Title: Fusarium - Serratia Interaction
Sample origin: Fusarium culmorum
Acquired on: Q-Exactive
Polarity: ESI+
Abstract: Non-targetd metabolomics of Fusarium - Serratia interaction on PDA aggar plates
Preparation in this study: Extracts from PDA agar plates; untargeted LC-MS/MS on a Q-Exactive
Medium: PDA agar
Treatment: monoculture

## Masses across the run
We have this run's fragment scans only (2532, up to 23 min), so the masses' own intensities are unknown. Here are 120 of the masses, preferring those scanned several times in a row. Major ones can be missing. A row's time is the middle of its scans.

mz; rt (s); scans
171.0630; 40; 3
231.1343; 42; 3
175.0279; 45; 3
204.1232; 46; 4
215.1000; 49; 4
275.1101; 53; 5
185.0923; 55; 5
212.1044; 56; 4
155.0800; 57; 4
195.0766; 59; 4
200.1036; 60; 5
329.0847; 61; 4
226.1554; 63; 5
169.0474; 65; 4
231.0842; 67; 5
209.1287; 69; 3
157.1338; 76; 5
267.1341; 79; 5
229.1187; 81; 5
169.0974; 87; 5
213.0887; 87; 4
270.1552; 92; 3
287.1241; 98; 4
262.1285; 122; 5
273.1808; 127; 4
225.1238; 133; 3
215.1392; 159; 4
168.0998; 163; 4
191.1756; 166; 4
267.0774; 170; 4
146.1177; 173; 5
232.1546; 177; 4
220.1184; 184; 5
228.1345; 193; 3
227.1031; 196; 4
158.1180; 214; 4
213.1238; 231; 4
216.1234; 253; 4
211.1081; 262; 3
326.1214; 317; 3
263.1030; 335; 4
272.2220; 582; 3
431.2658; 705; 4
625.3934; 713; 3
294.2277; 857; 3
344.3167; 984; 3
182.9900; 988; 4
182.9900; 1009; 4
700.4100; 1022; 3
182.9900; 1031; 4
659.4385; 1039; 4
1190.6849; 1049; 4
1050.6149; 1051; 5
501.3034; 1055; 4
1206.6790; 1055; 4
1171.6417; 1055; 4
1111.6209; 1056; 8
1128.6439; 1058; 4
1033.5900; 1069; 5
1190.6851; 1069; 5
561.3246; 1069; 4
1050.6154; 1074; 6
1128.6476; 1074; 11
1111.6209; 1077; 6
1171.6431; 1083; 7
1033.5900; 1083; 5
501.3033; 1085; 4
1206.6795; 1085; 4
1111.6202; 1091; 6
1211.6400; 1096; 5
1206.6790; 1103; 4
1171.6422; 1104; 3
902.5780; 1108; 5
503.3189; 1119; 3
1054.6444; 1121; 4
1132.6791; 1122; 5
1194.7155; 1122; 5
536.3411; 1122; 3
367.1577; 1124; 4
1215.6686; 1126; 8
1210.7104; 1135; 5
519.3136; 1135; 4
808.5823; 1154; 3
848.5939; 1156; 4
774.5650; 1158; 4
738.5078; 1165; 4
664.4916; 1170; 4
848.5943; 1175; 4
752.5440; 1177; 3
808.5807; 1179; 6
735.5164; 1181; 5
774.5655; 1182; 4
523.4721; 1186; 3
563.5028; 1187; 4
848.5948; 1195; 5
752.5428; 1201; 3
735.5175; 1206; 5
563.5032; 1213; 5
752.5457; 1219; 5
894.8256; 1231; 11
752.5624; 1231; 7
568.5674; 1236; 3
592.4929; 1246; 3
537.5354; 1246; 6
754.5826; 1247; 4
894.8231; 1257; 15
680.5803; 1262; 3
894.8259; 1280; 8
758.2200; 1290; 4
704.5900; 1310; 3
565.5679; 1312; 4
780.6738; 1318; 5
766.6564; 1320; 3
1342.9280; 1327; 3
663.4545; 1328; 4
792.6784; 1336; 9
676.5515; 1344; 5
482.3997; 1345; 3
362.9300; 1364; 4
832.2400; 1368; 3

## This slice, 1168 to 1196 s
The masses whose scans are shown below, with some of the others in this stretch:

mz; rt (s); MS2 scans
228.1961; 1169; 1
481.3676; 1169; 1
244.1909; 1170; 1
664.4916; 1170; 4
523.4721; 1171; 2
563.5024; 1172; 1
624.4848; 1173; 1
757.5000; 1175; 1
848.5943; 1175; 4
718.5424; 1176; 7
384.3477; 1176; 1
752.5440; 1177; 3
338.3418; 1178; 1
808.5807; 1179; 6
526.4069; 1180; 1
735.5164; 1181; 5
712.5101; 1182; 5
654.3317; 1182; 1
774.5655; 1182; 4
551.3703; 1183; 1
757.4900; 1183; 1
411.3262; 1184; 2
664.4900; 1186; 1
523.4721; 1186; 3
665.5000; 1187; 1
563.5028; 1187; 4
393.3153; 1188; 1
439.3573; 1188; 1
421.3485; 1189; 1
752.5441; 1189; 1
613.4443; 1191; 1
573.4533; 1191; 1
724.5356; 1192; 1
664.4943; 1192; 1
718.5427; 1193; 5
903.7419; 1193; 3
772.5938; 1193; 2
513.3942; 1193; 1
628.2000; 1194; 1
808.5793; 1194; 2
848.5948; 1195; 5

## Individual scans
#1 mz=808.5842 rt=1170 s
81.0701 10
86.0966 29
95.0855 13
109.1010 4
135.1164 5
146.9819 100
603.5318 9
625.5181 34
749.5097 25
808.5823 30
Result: Likely formula C44H84NO8P ([M+Na]+, ion C44H84NNaO8P+).
Assigned peaks: 808.5823: C44H84NNaO8P+ (precursor) | 749.5097: C41H75NaO8P+ loss of C3H9N | 603.5318: C37H72NaO4+ | 146.9819: C2H5NaO4P+ | 135.1164: C10H15+ | 109.1010: C8H13+ | 95.0855: C7H11+ | 86.0966: C5H12N+ | 81.0701: C6H9+

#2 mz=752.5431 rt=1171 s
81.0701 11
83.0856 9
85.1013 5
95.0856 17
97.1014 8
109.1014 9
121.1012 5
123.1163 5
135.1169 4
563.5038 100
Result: Level 3: PG 33:1 | C39H75O10P | [M+NH4]+. Only the total of carbons and double bonds is known.
Assigned peaks: 563.5038: C36H67O4+ | 135.1169: C10H15+ | 123.1163: C9H15+ | 121.1012: C9H13+ | 109.1014: C8H13+ | 97.1014: C7H13+ | 95.0856: C7H11+ | 85.1013: C6H13+ | 83.0856: C6H11+ | 81.0701: C6H9+

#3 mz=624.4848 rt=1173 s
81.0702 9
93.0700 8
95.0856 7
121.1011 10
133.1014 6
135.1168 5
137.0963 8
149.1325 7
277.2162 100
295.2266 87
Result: Ion formula probably C36H66NO7+.
Assigned peaks: 295.2266: C18H31O3+ | 277.2162: C18H29O2+ | 149.1325: C11H17+ | 137.0963: C9H13O+ | 135.1168: C10H15+ | 133.1014: C10H13+ | 121.1011: C9H13+ | 95.0856: C7H11+ | 93.0700: C7H9+ | 81.0702: C6H9+

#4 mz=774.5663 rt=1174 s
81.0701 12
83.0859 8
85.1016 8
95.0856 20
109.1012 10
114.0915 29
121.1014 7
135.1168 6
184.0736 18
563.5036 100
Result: Tentatively CCCCCCCCC=CCCCCCCCC(=O)OC(COC(=O)CCCCCCCCCCCC)COP(=O)(O)OCCNC(=O)CCCCC or a related isomer (C42H80NO9P, [M+H]+).
Assigned peaks: 563.5036: C36H67O4+ | 184.0736: C5H15NO4P+ | 135.1168: C10H15+ | 121.1014: C9H13+ | 114.0915: C6H12NO+ | 109.1012: C8H13+ | 95.0856: C7H11+ | 85.1016: C6H13+ | 83.0859: C6H11+ | 81.0701: C6H9+

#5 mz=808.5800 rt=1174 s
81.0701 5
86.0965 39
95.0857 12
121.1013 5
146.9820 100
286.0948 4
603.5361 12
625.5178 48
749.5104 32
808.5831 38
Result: Likely formula C44H84NO8P ([M+Na]+, ion C44H84NNaO8P+). Class: Glycerophospholipids.
Assigned peaks: 808.5831: C44H84NNaO8P+ (precursor) | 749.5104: C41H75NaO8P+ loss of C3H9N | 603.5361: C39H71O4+ | 146.9820: C2H5NaO4P+ | 121.1013: C9H13+ | 95.0857: C7H11+ | 86.0965: C5H12N+ | 81.0701: C6H9+

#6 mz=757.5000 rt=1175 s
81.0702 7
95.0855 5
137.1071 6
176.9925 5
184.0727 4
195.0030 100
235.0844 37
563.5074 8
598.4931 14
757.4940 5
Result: Elutes with scan 2, and together they fit one molecule, C39H75O10P, as [M+NH4]+ there and [M+Na]+ here. The ion is then C39H75NaO10P+.
Assigned peaks: 757.4940: C39H75NaO10P+ (precursor) | 195.0030: C3H9NaO6P+ | 176.9925: C3H7NaO5P+ | 95.0855: C7H11+ | 81.0702: C6H9+

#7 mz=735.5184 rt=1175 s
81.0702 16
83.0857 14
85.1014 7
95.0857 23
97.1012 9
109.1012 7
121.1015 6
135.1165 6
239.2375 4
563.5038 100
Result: Comes out with scan 2, and together they fit one molecule, C39H75O10P, as [M+NH4]+ there and [M+H]+ here. The ion is then C39H76O10P+.
Assigned peaks: 563.5038: C36H67O4+ | 135.1165: C10H15+ | 121.1015: C9H13+ | 109.1012: C8H13+ | 97.1012: C7H13+ | 95.0857: C7H11+ | 85.1014: C6H13+ | 83.0857: C6H11+ | 81.0702: C6H9+

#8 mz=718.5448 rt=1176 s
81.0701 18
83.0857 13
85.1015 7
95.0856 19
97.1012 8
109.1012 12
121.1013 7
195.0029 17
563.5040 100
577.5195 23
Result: Small ions: 121.1013 C9H13+, 109.1012 C8H13+, 97.1012 C7H13+, 95.0856 C7H11+, 85.1015 C6H13+, 83.0857 C6H11+, 81.0701 C6H9+. Tentative formulas, best first: C39H76NO10+, score 0.21.

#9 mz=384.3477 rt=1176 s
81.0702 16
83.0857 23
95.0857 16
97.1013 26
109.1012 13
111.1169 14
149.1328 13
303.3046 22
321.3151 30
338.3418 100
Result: Likely formula C23H45NO3 ([M+H]+, ion C23H46NO3+).
Chance of each structure for C23H45NO3 [M+H]+: 23-amino-23-oxotricosanoic acid, NC(=O)CCCCCCCCCCCCCCCCCCCCCC(=O)O: 0.14 | something else: 0.86
Assigned peaks: 338.3418: C22H44NO+ loss of CH2O2 | 321.3151: C22H41O+ loss of CH5NO2 | 303.3046: C22H39+ | 149.1328: C11H17+ | 111.1169: C8H15+ | 109.1012: C8H13+ | 97.1013: C7H13+ | 95.0857: C7H11+ | 83.0857: C6H11+ | 81.0702: C6H9+

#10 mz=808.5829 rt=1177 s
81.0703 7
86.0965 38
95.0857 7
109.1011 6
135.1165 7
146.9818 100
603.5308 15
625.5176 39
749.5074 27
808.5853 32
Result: Likely formula C44H84NO8P ([M+Na]+, ion C44H84NNaO8P+).
Assigned peaks: 808.5853: C44H84NNaO8P+ (precursor) | 749.5074: C41H75NaO8P+ loss of C3H9N | 603.5308: C37H72NaO4+ | 146.9818: C2H5NaO4P+ | 135.1165: C10H15+ | 109.1011: C8H13+ | 95.0857: C7H11+ | 86.0965: C5H12N+ | 81.0703: C6H9+

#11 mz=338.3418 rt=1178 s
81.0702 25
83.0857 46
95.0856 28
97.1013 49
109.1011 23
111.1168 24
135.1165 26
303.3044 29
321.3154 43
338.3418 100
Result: Ion formula C22H44NO+; adduct and structure open.
Assigned peaks: 338.3418: C22H44NO+ (precursor) | 321.3154: C22H41O+ loss of NH3 | 303.3044: C22H39+ loss of H2O + NH3 | 135.1165: C10H15+ | 111.1168: C8H15+ | 109.1011: C8H13+ | 97.1013: C7H13+ | 95.0856: C7H11+ | 83.0857: C6H11+ | 81.0702: C6H9+

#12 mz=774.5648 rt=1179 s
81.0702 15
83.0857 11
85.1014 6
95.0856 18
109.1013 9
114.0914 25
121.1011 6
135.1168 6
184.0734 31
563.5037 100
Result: Tentatively CCCCCCCCC=CCCCCCCCC(=O)OC(COC(=O)CCCCCCCCCCCC)COP(=O)(O)OCCNC(=O)CCCCC or a related isomer (C42H80NO9P, [M+H]+).
Assigned peaks: 563.5037: C36H67O4+ | 184.0734: C5H15NO4P+ | 135.1168: C10H15+ | 121.1011: C9H13+ | 114.0914: C6H12NO+ | 109.1013: C8H13+ | 95.0856: C7H11+ | 85.1014: C6H13+ | 83.0857: C6H11+ | 81.0702: C6H9+

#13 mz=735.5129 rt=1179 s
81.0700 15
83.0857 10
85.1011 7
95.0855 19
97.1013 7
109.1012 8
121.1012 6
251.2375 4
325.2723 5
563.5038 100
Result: Comes out with scan 2, and together they fit one molecule, C39H75O10P, as [M+NH4]+ there and [M+H]+ here. From this scan alone: Small ions: 121.1012 C9H13+, 109.1012 C8H13+, 97.1013 C7H13+, 95.0855 C7H11+, 85.1011 C6H13+, 83.0857 C6H11+, 81.0700 C6H9+.

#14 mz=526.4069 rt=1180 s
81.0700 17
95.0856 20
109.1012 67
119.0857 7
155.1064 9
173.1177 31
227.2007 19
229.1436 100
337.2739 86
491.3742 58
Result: Small ions: 173.1177 C9H17O3+, 155.1064 C9H15O2+, 119.0857 C9H11+, 109.1012 C8H13+, 95.0856 C7H11+, 81.0700 C6H9+.

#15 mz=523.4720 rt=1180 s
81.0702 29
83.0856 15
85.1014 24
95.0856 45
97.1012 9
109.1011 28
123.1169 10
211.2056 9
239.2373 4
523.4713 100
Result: Ion formula probably C33H63O4+.
Assigned peaks: 523.4713: C33H63O4+ (precursor) | 239.2373: C16H31O+ | 211.2056: C14H27O+ | 123.1169: C9H15+ | 109.1011: C8H13+ | 97.1012: C7H13+ | 95.0856: C7H11+ | 85.1014: C6H13+ | 83.0856: C6H11+ | 81.0702: C6H9+

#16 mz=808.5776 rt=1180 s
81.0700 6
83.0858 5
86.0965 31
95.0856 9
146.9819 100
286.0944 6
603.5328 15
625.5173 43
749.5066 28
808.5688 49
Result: Small ions: 95.0856 C7H11+, 86.0965 C5H12N+, 83.0858 C6H11+, 81.0700 C6H9+.

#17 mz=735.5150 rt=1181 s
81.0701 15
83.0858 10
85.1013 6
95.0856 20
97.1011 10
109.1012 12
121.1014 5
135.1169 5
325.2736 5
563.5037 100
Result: Elutes with scan 2, and together they fit one molecule, C39H75O10P, as [M+NH4]+ there and [M+H]+ here. The ion is then C39H76O10P+.
Assigned peaks: 563.5037: C36H67O4+ | 325.2736: C20H37O3+ | 135.1169: C10H15+ | 121.1014: C9H13+ | 109.1012: C8H13+ | 97.1011: C7H13+ | 95.0856: C7H11+ | 85.1013: C6H13+ | 83.0858: C6H11+ | 81.0701: C6H9+

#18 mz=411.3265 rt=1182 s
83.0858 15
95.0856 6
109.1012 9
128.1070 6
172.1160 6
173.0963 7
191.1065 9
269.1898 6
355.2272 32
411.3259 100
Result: Likely formula C28H42O2 ([M+H]+, ion C28H43O2+).
Chance of each structure for C28H42O2 [M+H]+: CC(C)C(C)C=CC(C)C1CCC2C3=C(CCC21C)C1(C)CCC(O)CC1=CC3=O: 0.25 | CC(C)C(C)C=CC(C)C1CCC2C3=CC(=O)C4(O)CC=CCC4(C)C3CCC21C: 0.04 | CC(C)C(C)C=CC(C)C1CCC2C3=CC=C4CC(O)CCC4(C)C3C(=O)CC21C: 0.04 | something else: 0.67
Assigned peaks: 411.3259: C28H43O2+ (precursor) | 269.1898: C19H25O+ | 191.1065: C12H15O2+ | 173.0963: C12H13O+ | 109.1012: C8H13+ | 95.0856: C7H11+ | 83.0858: C6H11+

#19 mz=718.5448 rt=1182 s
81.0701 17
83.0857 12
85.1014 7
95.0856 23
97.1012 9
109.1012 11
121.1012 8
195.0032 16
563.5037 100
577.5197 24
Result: Small ions: 121.1012 C9H13+, 109.1012 C8H13+, 97.1012 C7H13+, 95.0856 C7H11+, 85.1014 C6H13+, 83.0857 C6H11+, 81.0701 C6H9+. Tentative formulas, best first: C39H76NO10+, score 0.21.

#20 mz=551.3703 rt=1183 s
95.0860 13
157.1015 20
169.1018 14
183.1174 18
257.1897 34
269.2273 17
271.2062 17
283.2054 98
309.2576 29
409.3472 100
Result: Small ions: 169.1018 C13H13+, 157.1015 C12H13+, 95.0860 C7H11+. Tentative formulas, best first: C30H51N2O7+, score 0.32.

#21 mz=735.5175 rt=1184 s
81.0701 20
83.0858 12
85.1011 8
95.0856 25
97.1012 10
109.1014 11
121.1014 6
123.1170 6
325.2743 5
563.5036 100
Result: This mass peaks at the same time as that of scan 2, and the two masses fit one molecule, C39H75O10P, as [M+NH4]+ there and [M+H]+ here. So this ion is probably C39H76O10P+.
Assigned peaks: 563.5036: C36H67O4+ | 325.2743: C20H37O3+ | 123.1170: C9H15+ | 121.1014: C9H13+ | 109.1014: C8H13+ | 97.1012: C7H13+ | 95.0856: C7H11+ | 85.1011: C6H13+ | 83.0858: C6H11+ | 81.0701: C6H9+

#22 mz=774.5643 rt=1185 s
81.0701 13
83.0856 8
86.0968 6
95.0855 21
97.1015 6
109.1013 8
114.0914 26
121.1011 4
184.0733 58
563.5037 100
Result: Tentatively CCCCCCCCC=CCCCCCCCC(=O)OC(COC(=O)CCCCCCCCCCCC)COP(=O)(O)OCCNC(=O)CCCCC or a related isomer (C42H80NO9P, [M+H]+).
Assigned peaks: 563.5037: C36H67O4+ | 184.0733: C5H15NO4P+ | 114.0914: C6H12NO+ | 109.1013: C8H13+ | 97.1015: C7H13+ | 95.0855: C7H11+ | 86.0968: C5H12N+ | 83.0856: C6H11+ | 81.0701: C6H9+

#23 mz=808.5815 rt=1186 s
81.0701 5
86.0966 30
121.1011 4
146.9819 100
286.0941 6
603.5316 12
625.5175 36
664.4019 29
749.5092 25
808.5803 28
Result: Ion formula probably C44H84NNaO8P+. Class: Glycerophospholipids.
Assigned peaks: 808.5803: C44H84NNaO8P+ (precursor) | 749.5092: C41H75NaO8P+ loss of C3H9N | 603.5316: C37H72NaO4+ | 146.9819: C2H5NaO4P+ | 121.1011: C9H13+ | 86.0966: C5H12N+ | 81.0701: C6H9+

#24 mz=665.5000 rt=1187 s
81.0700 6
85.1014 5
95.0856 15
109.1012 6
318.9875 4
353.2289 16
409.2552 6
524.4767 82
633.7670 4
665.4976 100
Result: Small ions: 109.1012 C8H13+, 95.0856 C7H11+, 85.1014 C6H13+, 81.0700 C6H9+.

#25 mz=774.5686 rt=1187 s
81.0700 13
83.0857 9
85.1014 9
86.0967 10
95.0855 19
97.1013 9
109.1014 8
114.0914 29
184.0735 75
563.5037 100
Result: Tentatively CCCCCCCCC=CCCCCCCCC(=O)OC(COC(=O)CCCCCCCCCCCC)COP(=O)(O)OCCNC(=O)CCCCC or a related isomer (C42H80NO9P, [M+H]+).
Assigned peaks: 563.5037: C36H67O4+ | 184.0735: C5H15NO4P+ | 114.0914: C6H12NO+ | 109.1014: C8H13+ | 97.1013: C7H13+ | 95.0855: C7H11+ | 86.0967: C5H12N+ | 85.1014: C6H13+ | 83.0857: C6H11+ | 81.0700: C6H9+

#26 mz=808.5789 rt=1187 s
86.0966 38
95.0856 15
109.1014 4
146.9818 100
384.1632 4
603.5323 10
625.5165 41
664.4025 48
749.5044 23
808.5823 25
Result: Ion formula probably C44H84NNaO8P+.
Assigned peaks: 808.5823: C44H84NNaO8P+ (precursor) | 603.5323: C37H72NaO4+ | 146.9818: C2H5NaO4P+ | 109.1014: C8H13+ | 95.0856: C7H11+ | 86.0966: C5H12N+

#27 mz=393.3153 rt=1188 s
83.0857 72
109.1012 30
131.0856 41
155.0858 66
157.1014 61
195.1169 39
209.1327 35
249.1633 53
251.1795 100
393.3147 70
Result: Appears at about the same time as scan 18, and together they fit one molecule, C28H42O2, as [M+H]+ there and [M+H-H2O]+ here. So this ion is probably C28H41O+.
Assigned peaks: 393.3147: C28H41O+ (precursor) | 251.1795: C19H23+ | 249.1633: C19H21+ | 209.1327: C16H17+ | 195.1169: C15H15+ | 157.1014: C12H13+ | 155.0858: C12H11+ | 131.0856: C10H11+ | 109.1012: C8H13+ | 83.0857: C6H11+

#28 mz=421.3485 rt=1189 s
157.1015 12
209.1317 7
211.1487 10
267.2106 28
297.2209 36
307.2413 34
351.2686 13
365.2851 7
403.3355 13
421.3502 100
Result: Neutral losses: C4H8 to 365.2851. Small ions: 157.1015 C12H13+.

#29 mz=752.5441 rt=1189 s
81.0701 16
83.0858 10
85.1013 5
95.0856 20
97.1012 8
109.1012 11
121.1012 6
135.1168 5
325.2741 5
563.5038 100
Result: Level 3: PG 33:1 | C39H75O10P | [M+NH4]+. Only the total of carbons and double bonds is known.
Assigned peaks: 563.5038: C36H67O4+ | 325.2741: C20H37O3+ | 135.1168: C10H15+ | 121.1012: C9H13+ | 109.1012: C8H13+ | 97.1012: C7H13+ | 95.0856: C7H11+ | 85.1013: C6H13+ | 83.0858: C6H11+ | 81.0701: C6H9+

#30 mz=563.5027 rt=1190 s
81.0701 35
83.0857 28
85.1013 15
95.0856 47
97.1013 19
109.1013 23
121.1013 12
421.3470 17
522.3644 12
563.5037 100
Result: Likely formula C36H68O5 ([M+H-H2O]+, ion C36H67O4+). Class: Glycerolipids.
Assigned peaks: 563.5037: C36H67O4+ (precursor) | 121.1013: C9H13+ | 109.1013: C8H13+ | 97.1013: C7H13+ | 95.0856: C7H11+ | 85.1013: C6H13+ | 83.0857: C6H11+ | 81.0701: C6H9+

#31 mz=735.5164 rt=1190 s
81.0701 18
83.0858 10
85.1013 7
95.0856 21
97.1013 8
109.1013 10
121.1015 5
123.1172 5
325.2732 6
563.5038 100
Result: This mass peaks at the same time as that of scan 2, and the two masses fit one molecule, C39H75O10P, as [M+NH4]+ there and [M+H]+ here. That would make the ion C39H76O10P+.
Assigned peaks: 563.5038: C36H67O4+ | 325.2732: C20H37O3+ | 123.1172: C9H15+ | 121.1015: C9H13+ | 109.1013: C8H13+ | 97.1013: C7H13+ | 95.0856: C7H11+ | 85.1013: C6H13+ | 83.0858: C6H11+ | 81.0701: C6H9+

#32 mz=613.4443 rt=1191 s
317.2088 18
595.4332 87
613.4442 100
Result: Ion formula probably C36H62NaO6+.
Assigned peaks: 613.4442: C36H62NaO6+ (precursor) | 595.4332: C36H60NaO5+ loss of H2O | 317.2088: C18H30NaO3+

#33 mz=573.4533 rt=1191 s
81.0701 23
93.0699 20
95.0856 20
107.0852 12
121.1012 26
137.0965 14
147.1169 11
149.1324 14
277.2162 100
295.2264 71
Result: Ion formula probably C36H61O5+.
Assigned peaks: 295.2264: C18H31O3+ | 277.2162: C18H29O2+ | 149.1324: C11H17+ | 147.1169: C11H15+ | 137.0965: C9H13O+ | 121.1012: C9H13+ | 107.0852: C8H11+ | 95.0856: C7H11+ | 93.0699: C7H9+ | 81.0701: C6H9+

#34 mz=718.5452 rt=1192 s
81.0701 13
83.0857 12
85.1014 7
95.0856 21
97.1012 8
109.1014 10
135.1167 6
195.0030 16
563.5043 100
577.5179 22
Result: Small ions: 135.1167 C10H15+, 109.1014 C8H13+, 97.1012 C7H13+, 95.0856 C7H11+, 85.1014 C6H13+, 83.0857 C6H11+, 81.0701 C6H9+. Tentative formulas, best first: C39H76NO10+, score 0.24.

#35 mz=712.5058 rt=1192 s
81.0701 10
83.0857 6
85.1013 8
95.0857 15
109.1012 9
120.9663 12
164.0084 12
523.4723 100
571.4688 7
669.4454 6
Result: Small ions: 109.1012 C8H13+, 95.0857 C7H11+, 85.1013 C6H13+, 83.0857 C6H11+, 81.0701 C6H9+.

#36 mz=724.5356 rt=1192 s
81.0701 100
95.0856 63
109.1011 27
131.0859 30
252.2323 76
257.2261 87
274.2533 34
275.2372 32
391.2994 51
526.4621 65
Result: Likely the lipid HexCer 35:4;O3 (C41H73NO9, [M+H]+).
Assigned peaks: 526.4621: C35H60NO2+ | 391.2994: C28H39O+ | 275.2372: C19H31O+ | 274.2533: C19H32N+ | 257.2261: C19H29+ | 252.2323: C16H30NO+ | 131.0859: C10H11+ | 109.1011: C8H13+ | 95.0856: C7H11+ | 81.0701: C6H9+

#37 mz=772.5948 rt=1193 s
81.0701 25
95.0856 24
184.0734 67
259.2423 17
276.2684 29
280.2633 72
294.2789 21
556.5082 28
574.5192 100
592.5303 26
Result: Neutral losses: C6H12O6 to 592.5303. Small ions: 95.0856 C7H11+, 81.0701 C6H9+.

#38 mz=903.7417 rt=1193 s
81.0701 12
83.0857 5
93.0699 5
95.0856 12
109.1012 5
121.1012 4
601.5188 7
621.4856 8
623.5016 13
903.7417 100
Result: Likely formula C57H100O6 ([M+Na]+, ion C57H100NaO6+). Class: Glycerolipids.
Assigned peaks: 903.7417: C57H100NaO6+ (precursor) | 621.4856: C39H66NaO4+ | 121.1012: C9H13+ | 109.1012: C8H13+ | 95.0856: C7H11+ | 93.0699: C7H9+ | 83.0857: C6H11+ | 81.0701: C6H9+

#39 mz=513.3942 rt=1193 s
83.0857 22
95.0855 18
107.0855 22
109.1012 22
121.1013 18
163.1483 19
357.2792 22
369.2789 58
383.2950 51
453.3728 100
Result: Ion formula C33H53O4+; adduct and structure open.
Assigned peaks: 453.3728: C31H49O2+ loss of C2H4O2 | 383.2950: C26H39O2+ | 369.2789: C25H37O2+ | 357.2792: C24H37O2+ | 163.1483: C12H19+ | 121.1013: C9H13+ | 109.1012: C8H13+ | 107.0855: C8H11+ | 95.0855: C7H11+ | 83.0857: C6H11+

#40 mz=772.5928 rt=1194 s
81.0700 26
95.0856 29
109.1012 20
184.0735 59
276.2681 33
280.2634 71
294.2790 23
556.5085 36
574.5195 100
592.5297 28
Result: Neutral losses: C6H12O6 to 592.5297. Small ions: 109.1012 C8H13+, 95.0856 C7H11+, 81.0700 C6H9+.

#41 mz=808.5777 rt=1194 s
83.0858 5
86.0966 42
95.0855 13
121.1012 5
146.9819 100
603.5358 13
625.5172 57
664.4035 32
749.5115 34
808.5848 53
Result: Small ions: 95.0855 C7H11+, 86.0966 C5H12N+, 83.0858 C6H11+.

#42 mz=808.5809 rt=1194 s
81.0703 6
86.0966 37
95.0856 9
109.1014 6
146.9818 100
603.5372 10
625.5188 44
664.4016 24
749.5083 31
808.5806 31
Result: Likely formula C44H84NO8P ([M+Na]+, ion C44H84NNaO8P+).
Assigned peaks: 808.5806: C44H84NNaO8P+ (precursor) | 749.5083: C41H75NaO8P+ loss of C3H9N | 146.9818: C2H5NaO4P+ | 109.1014: C8H13+ | 95.0856: C7H11+ | 86.0966: C5H12N+ | 81.0703: C6H9+

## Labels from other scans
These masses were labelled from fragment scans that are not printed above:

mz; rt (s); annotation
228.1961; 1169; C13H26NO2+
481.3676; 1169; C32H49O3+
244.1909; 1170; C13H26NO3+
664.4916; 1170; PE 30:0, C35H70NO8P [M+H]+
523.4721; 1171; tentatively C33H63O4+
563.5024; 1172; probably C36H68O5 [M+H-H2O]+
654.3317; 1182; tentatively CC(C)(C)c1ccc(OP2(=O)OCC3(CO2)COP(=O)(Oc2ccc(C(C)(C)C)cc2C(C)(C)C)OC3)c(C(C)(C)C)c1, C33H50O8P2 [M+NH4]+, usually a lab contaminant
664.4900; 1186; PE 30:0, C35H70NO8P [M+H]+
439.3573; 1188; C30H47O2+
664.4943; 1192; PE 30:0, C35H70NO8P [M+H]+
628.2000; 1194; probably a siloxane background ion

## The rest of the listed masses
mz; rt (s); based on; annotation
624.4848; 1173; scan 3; tentatively C36H66NO7+
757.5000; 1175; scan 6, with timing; probably [M+Na]+ of the molecule that gives 752.5440 (PG 33:1 or its isomer BMP)
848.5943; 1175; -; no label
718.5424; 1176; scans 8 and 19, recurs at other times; no label (perhaps background, or a peak's tail)
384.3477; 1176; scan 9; probably C23H45NO3 [M+H]+
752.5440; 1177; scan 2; PG 33:1 or its isomer BMP, C39H75O10P [M+NH4]+
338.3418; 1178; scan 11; C22H44NO+
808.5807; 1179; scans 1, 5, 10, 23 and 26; probably C44H84NO8P [M+Na]+
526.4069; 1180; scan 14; no label
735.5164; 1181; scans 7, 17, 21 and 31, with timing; probably [M+H]+ of the molecule that gives 752.5440 (PG 33:1 or its isomer BMP)
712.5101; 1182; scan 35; no label
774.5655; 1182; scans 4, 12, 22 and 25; tentatively CCCCCCCCC=CCCCCCCCC(=O)OC(COC(=O)CCCCCCCCCCCC)COP(=O)(O)OCCNC(=O)CCCCC or an isomer, C42H80NO9P [M+H]+
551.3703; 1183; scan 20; no label
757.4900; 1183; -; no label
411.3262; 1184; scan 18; probably C28H42O2 [M+H]+
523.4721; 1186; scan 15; tentatively C33H63O4+
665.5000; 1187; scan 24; no label
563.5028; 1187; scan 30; probably C36H68O5 [M+H-H2O]+
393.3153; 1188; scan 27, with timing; probably [M+H-H2O]+ of the molecule that gives 411.3262 (C28H42O2)
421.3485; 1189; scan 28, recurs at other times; no label (perhaps background, or a peak's tail)
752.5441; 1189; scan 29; PG 33:1 or its isomer BMP, C39H75O10P [M+NH4]+
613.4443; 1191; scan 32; tentatively C36H62NaO6+
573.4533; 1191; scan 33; tentatively C36H61O5+
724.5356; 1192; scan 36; likely HexCer 35:4;O3, C41H73NO9 [M+H]+
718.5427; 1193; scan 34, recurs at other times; no label (perhaps background, or a peak's tail)
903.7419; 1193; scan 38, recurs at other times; probably C57H100O6 [M+Na]+ (perhaps background, or a peak's tail)
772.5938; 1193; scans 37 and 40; no label
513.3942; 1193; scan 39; C33H53O4+
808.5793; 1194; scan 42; probably C44H84NO8P [M+Na]+
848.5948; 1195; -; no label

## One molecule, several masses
- At 1177 s, 3 masses probably come from one molecule, PG 33:1 or its isomer BMP (C39H75O10P): 752.5440 [M+NH4]+, 735.5164 [M+H]+ and 757.5000 [M+Na]+.
- At 1184 s, 2 masses probably come from one molecule, C28H42O2: 411.3262 [M+H]+ and 393.3153 [M+H-H2O]+.